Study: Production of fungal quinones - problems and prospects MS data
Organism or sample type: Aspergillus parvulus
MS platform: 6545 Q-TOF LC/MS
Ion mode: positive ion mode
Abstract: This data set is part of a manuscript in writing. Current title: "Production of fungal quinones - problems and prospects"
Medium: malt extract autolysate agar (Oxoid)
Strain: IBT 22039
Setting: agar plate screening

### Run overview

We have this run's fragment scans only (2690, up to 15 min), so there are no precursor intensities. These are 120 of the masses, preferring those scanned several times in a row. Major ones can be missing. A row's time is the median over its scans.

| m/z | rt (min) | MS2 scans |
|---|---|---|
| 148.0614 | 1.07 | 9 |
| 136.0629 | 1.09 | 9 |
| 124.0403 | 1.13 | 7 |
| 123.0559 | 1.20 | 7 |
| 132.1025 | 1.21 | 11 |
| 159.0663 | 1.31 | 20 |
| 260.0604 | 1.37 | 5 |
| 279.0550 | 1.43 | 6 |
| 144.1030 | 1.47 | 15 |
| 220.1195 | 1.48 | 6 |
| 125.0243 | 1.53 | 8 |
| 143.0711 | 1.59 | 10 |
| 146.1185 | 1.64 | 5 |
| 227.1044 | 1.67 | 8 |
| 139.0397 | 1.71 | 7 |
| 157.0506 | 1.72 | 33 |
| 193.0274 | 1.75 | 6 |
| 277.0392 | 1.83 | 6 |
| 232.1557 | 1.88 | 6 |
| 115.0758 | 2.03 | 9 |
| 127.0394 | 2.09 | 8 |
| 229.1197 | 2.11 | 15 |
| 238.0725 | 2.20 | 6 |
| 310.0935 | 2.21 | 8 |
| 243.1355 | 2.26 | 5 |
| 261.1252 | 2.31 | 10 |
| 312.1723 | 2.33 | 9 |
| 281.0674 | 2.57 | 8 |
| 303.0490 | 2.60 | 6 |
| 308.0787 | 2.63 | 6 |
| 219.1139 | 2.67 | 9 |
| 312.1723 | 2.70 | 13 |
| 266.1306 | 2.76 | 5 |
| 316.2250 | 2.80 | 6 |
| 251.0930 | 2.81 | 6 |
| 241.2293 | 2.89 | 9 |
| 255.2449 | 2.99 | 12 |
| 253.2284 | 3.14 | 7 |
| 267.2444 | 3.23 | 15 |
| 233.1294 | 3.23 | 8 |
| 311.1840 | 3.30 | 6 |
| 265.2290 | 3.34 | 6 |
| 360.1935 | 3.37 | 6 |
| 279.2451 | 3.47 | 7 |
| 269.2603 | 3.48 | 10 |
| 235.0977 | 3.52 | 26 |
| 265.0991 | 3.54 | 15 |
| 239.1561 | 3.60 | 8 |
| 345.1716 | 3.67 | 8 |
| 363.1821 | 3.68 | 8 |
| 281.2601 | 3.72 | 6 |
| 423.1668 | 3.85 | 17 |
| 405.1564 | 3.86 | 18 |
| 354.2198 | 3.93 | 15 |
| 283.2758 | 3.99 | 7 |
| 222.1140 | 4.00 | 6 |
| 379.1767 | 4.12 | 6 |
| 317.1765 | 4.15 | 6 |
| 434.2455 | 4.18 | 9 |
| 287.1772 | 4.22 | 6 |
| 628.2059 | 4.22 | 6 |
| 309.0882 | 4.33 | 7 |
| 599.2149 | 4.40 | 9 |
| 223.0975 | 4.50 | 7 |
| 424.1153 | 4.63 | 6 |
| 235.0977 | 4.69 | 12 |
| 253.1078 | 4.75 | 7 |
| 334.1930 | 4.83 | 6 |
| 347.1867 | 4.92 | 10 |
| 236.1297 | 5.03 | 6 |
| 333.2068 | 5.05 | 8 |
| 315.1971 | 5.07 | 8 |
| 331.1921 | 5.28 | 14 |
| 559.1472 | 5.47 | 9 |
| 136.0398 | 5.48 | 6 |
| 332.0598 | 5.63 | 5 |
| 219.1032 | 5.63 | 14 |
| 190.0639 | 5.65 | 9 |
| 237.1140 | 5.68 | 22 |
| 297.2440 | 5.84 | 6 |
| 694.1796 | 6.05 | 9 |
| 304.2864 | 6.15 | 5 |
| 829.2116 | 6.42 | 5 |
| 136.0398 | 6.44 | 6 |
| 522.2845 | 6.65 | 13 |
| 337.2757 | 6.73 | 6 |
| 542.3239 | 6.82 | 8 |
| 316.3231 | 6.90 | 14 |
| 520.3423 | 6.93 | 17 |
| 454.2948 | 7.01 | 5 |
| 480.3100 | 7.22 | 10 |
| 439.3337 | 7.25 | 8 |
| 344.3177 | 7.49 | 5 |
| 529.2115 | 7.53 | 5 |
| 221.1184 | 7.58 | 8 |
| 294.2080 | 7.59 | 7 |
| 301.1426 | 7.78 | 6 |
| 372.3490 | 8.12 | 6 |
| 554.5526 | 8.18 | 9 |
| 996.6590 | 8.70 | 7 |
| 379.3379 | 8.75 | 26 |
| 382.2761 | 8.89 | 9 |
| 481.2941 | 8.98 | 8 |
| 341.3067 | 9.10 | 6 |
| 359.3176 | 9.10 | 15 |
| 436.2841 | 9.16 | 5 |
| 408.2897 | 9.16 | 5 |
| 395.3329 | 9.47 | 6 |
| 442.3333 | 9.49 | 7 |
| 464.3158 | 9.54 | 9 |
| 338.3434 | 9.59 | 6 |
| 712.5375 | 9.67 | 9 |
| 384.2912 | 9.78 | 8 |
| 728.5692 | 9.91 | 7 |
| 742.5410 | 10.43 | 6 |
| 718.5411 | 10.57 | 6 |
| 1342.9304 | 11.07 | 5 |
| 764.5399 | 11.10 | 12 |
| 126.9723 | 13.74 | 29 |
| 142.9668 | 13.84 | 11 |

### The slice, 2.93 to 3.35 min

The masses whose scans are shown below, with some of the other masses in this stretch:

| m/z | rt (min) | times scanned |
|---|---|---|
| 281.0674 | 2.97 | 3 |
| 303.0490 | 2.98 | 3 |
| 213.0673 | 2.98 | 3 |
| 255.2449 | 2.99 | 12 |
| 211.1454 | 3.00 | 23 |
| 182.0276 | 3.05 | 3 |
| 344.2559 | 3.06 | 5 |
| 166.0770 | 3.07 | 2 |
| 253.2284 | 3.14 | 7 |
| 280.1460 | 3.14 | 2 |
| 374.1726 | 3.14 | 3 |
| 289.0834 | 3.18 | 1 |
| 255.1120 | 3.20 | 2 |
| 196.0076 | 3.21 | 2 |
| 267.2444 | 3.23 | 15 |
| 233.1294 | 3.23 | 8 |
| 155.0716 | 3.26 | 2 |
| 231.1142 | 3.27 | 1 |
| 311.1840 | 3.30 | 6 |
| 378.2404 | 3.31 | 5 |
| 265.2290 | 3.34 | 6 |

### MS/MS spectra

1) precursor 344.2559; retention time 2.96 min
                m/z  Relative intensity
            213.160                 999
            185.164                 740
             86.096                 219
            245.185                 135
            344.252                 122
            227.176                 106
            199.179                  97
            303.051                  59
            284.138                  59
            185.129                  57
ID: Tentatively Ile-Val-Leu, CCC(C)C(N)C(=O)NC(C(=O)NC(CC(C)C)C(=O)O)C(C)C or a related isomer (C17H33N3O4, [M+H]+). Likely class: Polypeptides.
Annotated peaks:
344.252: C17H34N3O4+ (precursor)
245.185: C12H25N2O3+ (C5H9NO lost)
213.160: C11H21N2O2+ (C6H13NO2 lost)
199.179: C11H23N2O+ (C6H11NO3 lost)
185.164: C10H21N2O+ (C7H13NO3 lost)
86.096: C5H12N+

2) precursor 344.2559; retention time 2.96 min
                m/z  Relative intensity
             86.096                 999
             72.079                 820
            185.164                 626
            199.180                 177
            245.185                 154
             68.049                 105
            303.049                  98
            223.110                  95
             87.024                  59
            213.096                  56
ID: C17H34N3O4+; most likely C17H33N3O4 as [M+H]+. No structure assigned. Likely class: Polypeptides.
Annotated peaks:
245.185: C12H25N2O3+ (C5H9NO lost)
199.180: C11H23N2O+ (C6H11NO3 lost)
185.164: C10H21N2O+ (C7H13NO3 lost)
86.096: C5H12N+
72.079: C4H10N+
68.049: C4H6N+
Structure candidates for C17H33N3O4 [M+H]+, most likely first:
Val-Ile-Ile, CCC(C)C(NC(=O)C(NC(=O)C(N)C(C)C)C(C)CC)C(=O)O (0.06)
Val-Ile-Leu, CCC(C)C(NC(=O)C(N)C(C)C)C(=O)NC(CC(C)C)C(=O)O (0.04)
Val-Leu-Ile, CCC(C)C(NC(=O)C(CC(C)C)NC(=O)C(N)C(C)C)C(=O)O (0.03)
something else (0.87)

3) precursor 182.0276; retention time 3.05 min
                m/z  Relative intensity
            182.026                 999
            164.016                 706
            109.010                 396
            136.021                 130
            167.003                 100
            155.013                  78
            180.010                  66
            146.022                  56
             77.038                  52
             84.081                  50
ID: C8H8NO2S+; most likely C8H7NO2S as [M+H]+. No structure assigned.
Annotated peaks:
182.026: C8H8NO2S+ (precursor)
167.003: C7H5NO2S+•
164.016: C8H6NOS+ (H2O lost)
136.021: C7H6NS+ (CH2O2 lost)
109.010: C6H5S+ (C2H3NO2 lost)
77.038: C6H5+ (C2H3NO2S lost)

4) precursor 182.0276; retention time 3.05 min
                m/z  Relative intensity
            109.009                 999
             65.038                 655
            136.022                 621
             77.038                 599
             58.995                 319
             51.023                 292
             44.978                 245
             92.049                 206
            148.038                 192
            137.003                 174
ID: C8H8NO2S+; most likely C8H7NO2S as [M+H]+. No structure assigned.
Annotated peaks:
148.038: C8H6NO2+ (H2S lost)
136.022: C7H6NS+ (CH2O2 lost)
109.009: C6H5S+ (C2H3NO2 lost)
92.049: C6H6N+ (C2H2O2S lost)
77.038: C6H5+ (C2H3NO2S lost)
65.038: C5H5+ (C3H3NO2S lost)
58.995: C2H3S+ (C6H5NO2 lost)
51.023: C4H3+ (C4H5NO2S lost)

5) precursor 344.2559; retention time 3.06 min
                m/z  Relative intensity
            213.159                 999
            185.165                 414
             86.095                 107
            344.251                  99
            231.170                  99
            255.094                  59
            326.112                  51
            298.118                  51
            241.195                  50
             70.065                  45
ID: C17H34N3O4+; most likely C17H33N3O4 as [M+H]+. No structure assigned. Likely class: Polypeptides.
Annotated peaks:
344.251: C17H34N3O4+ (precursor)
231.170: C11H23N2O3+ (C6H11NO lost)
213.159: C11H21N2O2+ (C6H13NO2 lost)
185.165: C10H21N2O+ (C7H13NO3 lost)
86.095: C5H12N+
70.065: C4H8N+

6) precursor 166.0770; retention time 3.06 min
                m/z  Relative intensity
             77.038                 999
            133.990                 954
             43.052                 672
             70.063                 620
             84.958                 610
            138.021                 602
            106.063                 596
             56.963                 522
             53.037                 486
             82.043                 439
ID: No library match. Formula: undetermined.

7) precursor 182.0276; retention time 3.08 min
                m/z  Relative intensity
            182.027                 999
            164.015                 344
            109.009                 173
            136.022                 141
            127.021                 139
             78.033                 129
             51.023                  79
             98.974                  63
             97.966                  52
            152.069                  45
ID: C8H8NO2S+; most likely C8H7NO2S as [M+H]+. No structure assigned.
Annotated peaks:
182.027: C8H8NO2S+ (precursor)
164.015: C8H6NOS+ (H2O lost)
136.022: C7H6NS+ (CH2O2 lost)
127.021: C6H7OS+ (C2HNO lost)
109.009: C6H5S+ (C2H3NO2 lost)
78.033: C5H4N+ (C3H4O2S lost)
51.023: C4H3+ (C4H5NO2S lost)
Structure candidates for C8H7NO2S [M+H]+, most likely first:
2,7-dihydroxy-6-methylbenzothiazole, Cc1ccc2nc(O)sc2c1O (0.19)
1,3-dimethylthieno[3,4-c]pyrrole-4,6-dione, Cc1sc(C)c2c1C(=O)NC2=O (0.09)
something else (0.72)

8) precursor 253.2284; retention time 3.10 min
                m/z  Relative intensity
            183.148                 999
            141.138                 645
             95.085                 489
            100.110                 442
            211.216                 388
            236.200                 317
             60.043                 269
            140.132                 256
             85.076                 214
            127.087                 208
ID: Ion formula probably C15H29N2O+.
Annotated peaks:
236.200: C15H26NO+ (NH3 lost)
211.216: C13H27N2+ (C2H2O lost)
183.148: C10H19N2O+ (C5H10 lost)
141.138: C8H17N2+ (C7H12O lost)
100.110: C6H14N+ (C9H15NO lost)
95.085: C7H11+ (C8H18N2O lost)
85.076: C4H9N2+ (C11H20O lost)
60.043: C2H6NO+ (C13H23N lost)

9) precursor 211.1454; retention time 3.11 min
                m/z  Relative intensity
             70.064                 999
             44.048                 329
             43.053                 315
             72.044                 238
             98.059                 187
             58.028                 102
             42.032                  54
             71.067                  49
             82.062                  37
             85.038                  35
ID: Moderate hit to Cyclo(proline-leucine), CC(C)CC1NC(=O)C2CCCN2C1=O; C11H18N2O2 as [M+H]+. The formula is firmer than the structure. (Carboxylic acids and derivatives).
Annotated peaks:
98.059: C5H8NO+ (C6H11NO lost)
72.044: C3H6NO+ (C8H13NO lost)
70.064: C4H8N+ (C7H11NO2 lost)
58.028: C2H4NO+ (C9H15NO lost)
44.048: C2H6N+ (C9H13NO2 lost)
43.053: C3H7+ (C8H12N2O2 lost)

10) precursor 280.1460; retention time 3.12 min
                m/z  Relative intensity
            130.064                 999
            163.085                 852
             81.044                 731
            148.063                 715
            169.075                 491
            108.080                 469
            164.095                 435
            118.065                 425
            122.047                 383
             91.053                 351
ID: C17H18N3O+; most likely C17H17N3O as [M+H]+. No structure assigned.
Annotated peaks:
169.075: C11H9N2+ (C6H9NO lost)
163.085: C9H11N2O+ (C8H7N lost)
148.063: C8H8N2O+•
130.064: C9H8N+ (C8H10N2O lost)
122.047: C6H6N2O+•
118.065: C8H8N+ (C9H10N2O lost)
108.080: C7H10N+ (C10H8N2O lost)
91.053: C7H7+ (C10H11N3O lost)
81.044: C4H5N2+ (C13H13NO lost)
Structure candidates for C17H17N3O [M+H]+, most likely first:
Ramosetron, Cn1cc(C(=O)C2CCc3[nH]cnc3C2)c2ccccc21 (0.14)
something else (0.86)

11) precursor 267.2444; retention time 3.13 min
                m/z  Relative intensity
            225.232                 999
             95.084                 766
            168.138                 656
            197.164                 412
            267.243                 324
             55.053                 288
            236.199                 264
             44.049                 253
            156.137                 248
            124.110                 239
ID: C16H31N2O+; most likely C16H30N2O as [M+H]+. No structure assigned.
Annotated peaks:
267.243: C16H31N2O+ (precursor)
236.199: C15H26NO+ (CH5N lost)
225.232: C14H29N2+ (C2H2O lost)
197.164: C11H21N2O+ (C5H10 lost)
168.138: C10H18NO+ (C6H13N lost)
156.137: C9H18NO+ (C7H13N lost)
95.084: C7H11+ (C9H20N2O lost)
55.053: C4H7+
44.049: C2H6N+

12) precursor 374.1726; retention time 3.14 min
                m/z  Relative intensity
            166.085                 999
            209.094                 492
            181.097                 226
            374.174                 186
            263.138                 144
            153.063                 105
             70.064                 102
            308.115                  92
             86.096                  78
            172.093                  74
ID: C19H24N3O5+; most likely C19H23N3O5 as [M+H]+. No structure assigned.
Annotated peaks:
263.138: C14H19N2O3+ (C5H5NO2 lost)
209.094: C15H13O+ (C4H11N3O4 lost)
181.097: C9H13N2O2+ (C10H11NO3 lost)
166.085: C9H12NO2+
86.096: C5H12N+
70.064: C4H8N+
Structure candidates for C19H23N3O5 [M+H]+, most likely first:
O=C1CCC(C(=O)N2CCCC2C(=O)NC(Cc2ccccc2)C(=O)O)N1 (in silico) (0.12)
O=C1CCC(C(=O)NC(Cc2ccccc2)C(=O)N2CCCC2C(=O)O)N1 (0.05)
something else (0.83)

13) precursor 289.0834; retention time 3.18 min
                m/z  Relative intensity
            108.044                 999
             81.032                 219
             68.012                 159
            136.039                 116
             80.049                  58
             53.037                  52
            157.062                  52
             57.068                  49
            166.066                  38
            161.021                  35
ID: C14H13N2O5+; most likely C14H12N2O5 as [M+H]+. No structure assigned.
Annotated peaks:
136.039: C7H6NO2+ (C7H7NO3 lost)
108.044: C6H6NO+ (C8H7NO4 lost)
81.032: C5H5O+
80.049: C5H6N+
68.012: C3H2NO+
53.037: C4H5+

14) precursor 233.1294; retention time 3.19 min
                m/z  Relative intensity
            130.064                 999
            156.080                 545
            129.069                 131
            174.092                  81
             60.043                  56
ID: Tentatively N-acetyl-l-tryptophanol, CC(=O)NC(CO)Cc1c[nH]c2ccccc12 (C13H16N2O2, [M+H]+). Likely class: Indoles and derivatives.
Annotated peaks:
156.080: C11H10N+ (C2H7NO2 lost)
130.064: C9H8N+ (C4H9NO2 lost)
129.069: C10H9+ (C3H8N2O2 lost)
60.043: C2H6NO+ (C11H11NO lost)
Structure candidates for C13H16N2O2 [M+H]+, most likely first:
N-acetyl-l-tryptophanol, CC(=O)NC(CO)Cc1c[nH]c2ccccc12 (0.61)
something else (0.39)

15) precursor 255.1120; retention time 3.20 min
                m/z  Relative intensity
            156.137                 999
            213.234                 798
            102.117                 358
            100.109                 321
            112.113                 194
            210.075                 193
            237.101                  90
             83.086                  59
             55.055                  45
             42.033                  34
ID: Appears at about the same time as scan 14, and the two masses fit one molecule, C13H16N2O2, as [M+H]+ there and [M+Na]+ here. The ion is then C13H16N2NaO2+.

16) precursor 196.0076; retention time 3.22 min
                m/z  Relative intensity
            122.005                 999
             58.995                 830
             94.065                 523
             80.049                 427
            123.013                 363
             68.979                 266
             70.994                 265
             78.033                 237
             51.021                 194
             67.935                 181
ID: Tentatively 5-(1,3-thiazol-2-yl)furan-2-carboxylic acid, O=C(O)c1ccc(-c2nccs2)o1 (C8H5NO3S, [M+H]+).
Annotated peaks:
123.013: C6H5NS+•
122.005: C6H4NS+ (C2H2O3 lost)
80.049: C5H6N+ (C3O3S lost)
78.033: C5H4N+ (C3H2O3S lost)
70.994: C3H3S+ (C5H3NO3 lost)
68.979: C3HS+ (C5H5NO3 lost)
58.995: C2H3S+ (C6H3NO3 lost)
Structure candidates for C8H5NO3S [M+H]+, most likely first:
5-(1,3-thiazol-2-yl)furan-2-carboxylic acid, O=C(O)c1ccc(-c2nccs2)o1 (0.54)
something else (0.46)

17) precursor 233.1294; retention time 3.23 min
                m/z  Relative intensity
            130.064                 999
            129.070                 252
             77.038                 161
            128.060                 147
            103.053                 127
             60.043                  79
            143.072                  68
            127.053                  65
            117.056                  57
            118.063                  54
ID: Tentatively N-acetyl-l-tryptophanol, CC(=O)NC(CO)Cc1c[nH]c2ccccc12 or a related isomer (C13H16N2O2, [M+H]+). Likely class: Indoles and derivatives.
Annotated peaks:
130.064: C9H8N+ (C4H9NO2 lost)
129.070: C10H9+ (C3H8N2O2 lost)
127.053: C10H7+ (C3H10N2O2 lost)
103.053: C8H7+ (C5H10N2O2 lost)
77.038: C6H5+ (C7H12N2O2 lost)
60.043: C2H6NO+ (C11H11NO lost)
Structure candidates for C13H16N2O2 [M+H]+, most likely first:
N-acetyl-l-tryptophanol, CC(=O)NC(CO)Cc1c[nH]c2ccccc12 (0.41)
2-amino-2-[3-(1H-indol-3-yl)oxetan-3-yl]ethanol, NC(CO)C1(c2c[nH]c3ccccc23)COC1 (0.04)
something else (0.55)

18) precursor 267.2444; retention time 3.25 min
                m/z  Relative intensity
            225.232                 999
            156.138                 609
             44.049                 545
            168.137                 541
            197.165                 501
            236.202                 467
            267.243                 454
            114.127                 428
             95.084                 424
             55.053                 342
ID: C16H31N2O+; most likely C16H30N2O as [M+H]+. No structure assigned.
Annotated peaks:
267.243: C16H31N2O+ (precursor)
225.232: C14H29N2+ (C2H2O lost)
168.137: C10H18NO+ (C6H13N lost)
156.138: C9H18NO+ (C7H13N lost)
114.127: C7H16N+ (C9H15NO lost)
95.084: C7H11+ (C9H20N2O lost)
44.049: C2H6N+

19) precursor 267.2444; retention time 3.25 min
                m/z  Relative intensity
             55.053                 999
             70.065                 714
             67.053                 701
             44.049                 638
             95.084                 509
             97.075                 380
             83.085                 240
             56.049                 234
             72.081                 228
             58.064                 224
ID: C16H31N2O+; most likely C16H30N2O as [M+H]+. No structure assigned.
Annotated peaks:
97.075: C5H9N2+ (C11H22O lost)
95.084: C7H11+ (C9H20N2O lost)
83.085: C6H11+ (C10H20N2O lost)
72.081: C4H10N+ (C12H21NO lost)
70.065: C4H8N+ (C12H23NO lost)
58.064: C3H8N+
56.049: C3H6N+
55.053: C4H7+
44.049: C2H6N+

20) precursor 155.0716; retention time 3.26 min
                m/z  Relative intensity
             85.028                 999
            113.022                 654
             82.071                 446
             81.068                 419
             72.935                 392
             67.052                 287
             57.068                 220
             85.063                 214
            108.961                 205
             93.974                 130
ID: C8H11O3+; most likely C8H10O3 as [M+H]+. No structure assigned. Much of the strong signal is not assigned to this ion.

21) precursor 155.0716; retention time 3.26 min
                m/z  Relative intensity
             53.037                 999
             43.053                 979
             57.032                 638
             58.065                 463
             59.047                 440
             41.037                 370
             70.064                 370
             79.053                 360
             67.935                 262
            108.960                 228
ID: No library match. Formula: undetermined.

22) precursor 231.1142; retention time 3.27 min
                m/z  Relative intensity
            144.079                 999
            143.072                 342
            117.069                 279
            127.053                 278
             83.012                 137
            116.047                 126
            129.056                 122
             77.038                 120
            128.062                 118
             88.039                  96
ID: C13H15N2O2+; most likely C13H14N2O2 as [M+H]+. No structure assigned.
Annotated peaks:
144.079: C10H10N+ (C3H5NO2 lost)
143.072: C10H9N+•
129.056: C9H7N+•
128.062: C10H8+•
127.053: C10H7+ (C3H8N2O2 lost)
117.069: C9H9+ (C4H6N2O2 lost)
88.039: C3H6NO2+ (C10H9N lost)
83.012: C4H3O2+ (C9H12N2 lost)
77.038: C6H5+ (C7H10N2O2 lost)
Structure candidates for C13H14N2O2 [M+H]+, most likely first:
COC(=O)C1Cc2c([nH]c3ccccc23)CN1 (0.19)
CN1Cc2[nH]c3ccccc3c2CC1C(=O)O (0.04)
something else (0.77)

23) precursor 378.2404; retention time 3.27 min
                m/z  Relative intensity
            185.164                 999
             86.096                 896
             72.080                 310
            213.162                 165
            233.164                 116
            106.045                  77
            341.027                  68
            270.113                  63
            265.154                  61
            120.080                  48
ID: C20H32N3O4+; most likely C20H31N3O4 as [M+H]+. No structure assigned. Likely class: Polypeptides.
Annotated peaks:
265.154: C14H21N2O3+ (C6H11NO lost)
233.164: C14H21N2O+ (C6H11NO3 lost)
213.162: C16H21+ (C4H11N3O4 lost)
185.164: C10H21N2O+ (C10H11NO3 lost)
120.080: C8H10N+
86.096: C5H12N+
72.080: C4H10N+
Structure candidates for C20H31N3O4 [M+H]+, most likely first:
Ile-Val-Phe, CCC(C)C(N)C(=O)NC(C(=O)NC(Cc1ccccc1)C(=O)O)C(C)C (0.44)
Leu-Val-Phe, CC(C)CC(N)C(=O)NC(C(=O)NC(Cc1ccccc1)C(=O)O)C(C)C (0.04)
Val-Ile-Phe, CCC(C)C(NC(=O)C(N)C(C)C)C(=O)NC(Cc1ccccc1)C(=O)O (0.03)
something else (0.49)

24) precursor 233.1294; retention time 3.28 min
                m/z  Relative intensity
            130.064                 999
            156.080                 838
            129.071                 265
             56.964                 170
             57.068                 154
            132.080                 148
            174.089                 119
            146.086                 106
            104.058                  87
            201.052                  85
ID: Tentatively N-acetyl-l-tryptophanol, CC(=O)NC(CO)Cc1c[nH]c2ccccc12 (C13H16N2O2, [M+H]+). Likely class: Indoles and derivatives.
Annotated peaks:
156.080: C11H10N+ (C2H7NO2 lost)
132.080: C9H10N+ (C4H7NO2 lost)
130.064: C9H8N+ (C4H9NO2 lost)
Structure candidates for C13H16N2O2 [M+H]+, most likely first:
N-acetyl-l-tryptophanol, CC(=O)NC(CO)Cc1c[nH]c2ccccc12 (0.58)
something else (0.42)

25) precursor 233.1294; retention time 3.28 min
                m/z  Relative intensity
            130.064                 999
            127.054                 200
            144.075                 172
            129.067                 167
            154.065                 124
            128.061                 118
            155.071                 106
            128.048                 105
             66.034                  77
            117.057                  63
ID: C13H17N2O2+; most likely C13H16N2O2 as [M+H]+. No structure assigned.
Annotated peaks:
154.065: C11H8N+
130.064: C9H8N+ (C4H9NO2 lost)
128.061: C10H8+•
128.048: C9H6N+ (C4H11NO2 lost)
127.054: C10H7+ (C3H10N2O2 lost)
66.034: C4H4N+ (C9H13NO2 lost)

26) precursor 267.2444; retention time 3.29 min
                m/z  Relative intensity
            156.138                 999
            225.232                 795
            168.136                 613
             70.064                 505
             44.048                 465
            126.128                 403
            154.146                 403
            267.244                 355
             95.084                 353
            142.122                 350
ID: C16H31N2O+; most likely C16H30N2O as [M+H]+. No structure assigned.
Annotated peaks:
267.244: C16H31N2O+ (precursor)
225.232: C14H29N2+ (C2H2O lost)
168.136: C10H18NO+ (C6H13N lost)
156.138: C9H18NO+ (C7H13N lost)
142.122: C8H16NO+ (C8H15N lost)
126.128: C8H16N+ (C8H15NO lost)
95.084: C7H11+ (C9H20N2O lost)
70.064: C4H8N+ (C12H23NO lost)

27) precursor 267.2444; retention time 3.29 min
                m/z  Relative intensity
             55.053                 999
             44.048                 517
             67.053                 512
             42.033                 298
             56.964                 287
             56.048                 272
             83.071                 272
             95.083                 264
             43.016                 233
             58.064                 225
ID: C16H31N2O+; most likely C16H30N2O as [M+H]+. No structure assigned.
Annotated peaks:
58.064: C3H8N+
56.048: C3H6N+
55.053: C4H7+
44.048: C2H6N+
42.033: C2H4N+

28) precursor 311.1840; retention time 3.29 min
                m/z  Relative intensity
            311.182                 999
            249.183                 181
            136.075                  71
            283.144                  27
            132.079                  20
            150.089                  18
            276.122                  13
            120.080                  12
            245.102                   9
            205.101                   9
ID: Ion formula probably C15H28NaO5+. Another ion of the same compound would help confirm this.

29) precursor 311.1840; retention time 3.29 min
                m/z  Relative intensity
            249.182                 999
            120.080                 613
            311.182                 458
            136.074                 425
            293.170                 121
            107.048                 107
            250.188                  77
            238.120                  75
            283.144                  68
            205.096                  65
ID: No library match. Formula: undetermined. Neutral losses: H2O to 293.170. By mass alone: 120.080 C8H10N+.

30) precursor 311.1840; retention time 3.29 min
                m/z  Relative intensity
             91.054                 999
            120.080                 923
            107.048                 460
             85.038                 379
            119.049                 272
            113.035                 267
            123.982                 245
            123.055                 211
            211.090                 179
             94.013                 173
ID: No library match. Candidate ion formulas, none certain: C12H27N2O7+, score 0.14. By mass alone: 120.080 C8H10N+, 91.054 C7H7+, 85.038 C3H5N2O+.

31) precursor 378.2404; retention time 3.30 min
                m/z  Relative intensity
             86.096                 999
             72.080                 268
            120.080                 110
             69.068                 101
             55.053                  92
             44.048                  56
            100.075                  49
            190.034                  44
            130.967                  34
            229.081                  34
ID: C20H32N3O4+; most likely C20H31N3O4 as [M+H]+. No structure assigned. Likely class: Polypeptides.
Annotated peaks:
120.080: C8H10N+
100.075: C5H10NO+
86.096: C5H12N+
72.080: C4H10N+
44.048: C2H6N+
Structure candidates for C20H31N3O4 [M+H]+, most likely first:
Ile-Val-Phe, CCC(C)C(N)C(=O)NC(C(=O)NC(Cc1ccccc1)C(=O)O)C(C)C (0.25)
something else (0.75)

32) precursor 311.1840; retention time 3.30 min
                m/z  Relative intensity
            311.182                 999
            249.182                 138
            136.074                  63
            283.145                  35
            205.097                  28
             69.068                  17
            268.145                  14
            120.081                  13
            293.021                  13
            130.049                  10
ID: Ion formula probably C15H28NaO5+. Another ion of the same compound would help confirm this.

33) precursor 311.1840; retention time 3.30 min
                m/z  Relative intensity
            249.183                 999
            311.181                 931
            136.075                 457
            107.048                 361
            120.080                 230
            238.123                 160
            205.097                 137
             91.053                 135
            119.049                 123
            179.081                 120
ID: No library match. Formula: undetermined. By mass alone: 120.080 C8H10N+, 91.053 C7H7+.

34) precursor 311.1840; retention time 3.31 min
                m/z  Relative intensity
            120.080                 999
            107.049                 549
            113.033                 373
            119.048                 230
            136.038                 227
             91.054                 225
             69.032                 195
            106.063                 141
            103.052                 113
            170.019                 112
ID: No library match. Formula: undetermined. By mass alone: 120.080 C8H10N+, 91.054 C7H7+.

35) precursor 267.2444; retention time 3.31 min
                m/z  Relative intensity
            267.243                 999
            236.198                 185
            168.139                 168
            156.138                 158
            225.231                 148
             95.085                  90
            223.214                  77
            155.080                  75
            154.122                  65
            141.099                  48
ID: C16H31N2O+; most likely C16H30N2O as [M+H]+. No structure assigned. This scan alone may not settle the call.
Annotated peaks:
267.243: C16H31N2O+ (precursor)
236.198: C15H26NO+ (CH5N lost)
225.231: C14H29N2+ (C2H2O lost)
156.138: C9H18NO+ (C7H13N lost)
154.122: C9H16NO+ (C7H15N lost)
95.085: C7H11+ (C9H20N2O lost)

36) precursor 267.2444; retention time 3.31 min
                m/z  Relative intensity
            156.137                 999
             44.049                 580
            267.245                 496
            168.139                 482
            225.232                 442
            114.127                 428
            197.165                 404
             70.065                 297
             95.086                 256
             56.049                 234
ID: C16H31N2O+; most likely C16H30N2O as [M+H]+. No structure assigned. This scan alone may not settle the call.
Annotated peaks:
225.232: C14H29N2+ (C2H2O lost)
156.137: C9H18NO+ (C7H13N lost)
114.127: C7H16N+ (C9H15NO lost)
70.065: C4H8N+ (C12H23NO lost)
56.049: C3H6N+
44.049: C2H6N+

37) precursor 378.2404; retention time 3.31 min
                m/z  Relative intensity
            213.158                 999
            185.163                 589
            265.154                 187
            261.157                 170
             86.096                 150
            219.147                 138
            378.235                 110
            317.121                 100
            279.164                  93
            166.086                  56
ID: Tentatively Ile-Val-Phe, CCC(C)C(N)C(=O)NC(C(=O)NC(Cc1ccccc1)C(=O)O)C(C)C or a related isomer (C20H31N3O4, [M+H]+). Likely class: Polypeptides.
Annotated peaks:
378.235: C20H32N3O4+ (precursor)
265.154: C14H21N2O3+ (C6H11NO lost)
261.157: C15H21N2O2+ (C5H11NO2 lost)
219.147: C13H19N2O+ (C7H13NO3 lost)
213.158: C11H21N2O2+ (C9H11NO2 lost)
185.163: C10H21N2O+ (C10H11NO3 lost)
166.086: C9H12NO2+
86.096: C5H12N+
Structure candidates for C20H31N3O4 [M+H]+, most likely first:
Ile-Val-Phe, CCC(C)C(N)C(=O)NC(C(=O)NC(Cc1ccccc1)C(=O)O)C(C)C (0.12)
Leu-Val-Phe, CC(C)CC(N)C(=O)NC(C(=O)NC(Cc1ccccc1)C(=O)O)C(C)C (0.10)
Val-Leu-Phe, CC(C)CC(NC(=O)C(N)C(C)C)C(=O)NC(Cc1ccccc1)C(=O)O (0.07)
Val-Ile-Phe, CCC(C)C(NC(=O)C(N)C(C)C)C(=O)NC(Cc1ccccc1)C(=O)O (0.06)
something else (0.65)

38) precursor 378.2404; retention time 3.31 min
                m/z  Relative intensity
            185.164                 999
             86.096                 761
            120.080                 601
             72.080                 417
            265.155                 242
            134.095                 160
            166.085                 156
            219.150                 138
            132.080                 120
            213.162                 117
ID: C20H32N3O4+; most likely C20H31N3O4 as [M+H]+. No structure assigned. Likely class: Polypeptides.
Annotated peaks:
265.155: C17H19N3+•
213.162: C16H21+ (C4H11N3O4 lost)
185.164: C10H21N2O+ (C10H11NO3 lost)
166.085: C9H12NO2+
134.095: C9H12N+
132.080: C9H10N+
120.080: C8H10N+
86.096: C5H12N+
72.080: C4H10N+
Structure candidates for C20H31N3O4 [M+H]+, most likely first:
Val-Leu-Phe, CC(C)CC(NC(=O)C(N)C(C)C)C(=O)NC(Cc1ccccc1)C(=O)O (0.19)
Val-Ile-Phe, CCC(C)C(NC(=O)C(N)C(C)C)C(=O)NC(Cc1ccccc1)C(=O)O (0.08)
something else (0.73)

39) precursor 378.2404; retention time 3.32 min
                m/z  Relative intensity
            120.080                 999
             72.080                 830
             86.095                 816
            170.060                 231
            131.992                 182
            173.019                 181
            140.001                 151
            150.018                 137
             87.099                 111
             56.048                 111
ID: C20H32N3O4+; most likely C20H31N3O4 as [M+H]+. No structure assigned. Likely class: Polypeptides.
Annotated peaks:
170.060: C11H8NO+
150.018: C7H4NO3+
120.080: C8H10N+
86.095: C5H12N+
72.080: C4H10N+
56.048: C3H6N+
Structure candidates for C20H31N3O4 [M+H]+, most likely first:
Ile-Val-Phe, CCC(C)C(N)C(=O)NC(C(=O)NC(Cc1ccccc1)C(=O)O)C(C)C (0.25)
something else (0.75)

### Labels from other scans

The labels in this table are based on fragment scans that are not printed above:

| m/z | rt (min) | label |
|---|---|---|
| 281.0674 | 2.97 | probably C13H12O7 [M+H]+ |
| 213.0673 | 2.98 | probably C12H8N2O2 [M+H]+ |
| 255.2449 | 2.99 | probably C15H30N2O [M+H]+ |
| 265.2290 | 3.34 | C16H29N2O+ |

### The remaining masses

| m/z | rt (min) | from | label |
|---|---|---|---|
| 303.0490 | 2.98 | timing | probably [M+Na]+ of the molecule that gives 281.0674 (C13H12O7) |
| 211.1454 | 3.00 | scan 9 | tentatively Cyclo(proline-leucine) or an isomer, C11H18N2O2 [M+H]+ |
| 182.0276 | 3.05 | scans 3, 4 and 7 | probably C8H7NO2S [M+H]+ |
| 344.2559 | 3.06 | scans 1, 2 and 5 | tentatively Ile-Val-Leu or an isomer, C17H33N3O4 [M+H]+ |
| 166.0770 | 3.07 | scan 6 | unlabelled |
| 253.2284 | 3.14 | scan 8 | tentatively C15H29N2O+ |
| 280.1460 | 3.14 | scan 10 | probably C17H17N3O [M+H]+ |
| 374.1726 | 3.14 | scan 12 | probably C19H23N3O5 [M+H]+ |
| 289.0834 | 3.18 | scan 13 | probably C14H12N2O5 [M+H]+ |
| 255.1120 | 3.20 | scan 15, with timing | probably [M+Na]+ of the molecule that gives 233.1294 (tentatively N-acetyl-l-tryptophanol) |
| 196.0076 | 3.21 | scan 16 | tentatively 5-(1,3-thiazol-2-yl)furan-2-carboxylic acid, C8H5NO3S [M+H]+ |
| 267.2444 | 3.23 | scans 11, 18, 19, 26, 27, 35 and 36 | probably C16H30N2O [M+H]+ |
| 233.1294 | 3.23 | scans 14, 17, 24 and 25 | tentatively N-acetyl-l-tryptophanol, C13H16N2O2 [M+H]+ |
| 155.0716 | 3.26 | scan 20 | probably C8H10O3 [M+H]+ (the spectrum may be mixed) |
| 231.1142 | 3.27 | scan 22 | probably C13H14N2O2 [M+H]+ |
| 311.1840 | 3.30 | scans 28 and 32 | tentatively C15H28NaO5+ |
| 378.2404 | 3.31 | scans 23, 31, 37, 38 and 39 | tentatively Ile-Val-Phe or an isomer, C20H31N3O4 [M+H]+ |

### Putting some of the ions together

- At 2.97 min, 2 masses probably come from one molecule, C13H12O7: 281.0674 [M+H]+ and 303.0490 [M+Na]+.
- At 3.23 min, 2 masses probably come from one molecule, tentatively N-acetyl-l-tryptophanol (C13H16N2O2): 233.1294 [M+H]+ and 255.1120 [M+Na]+.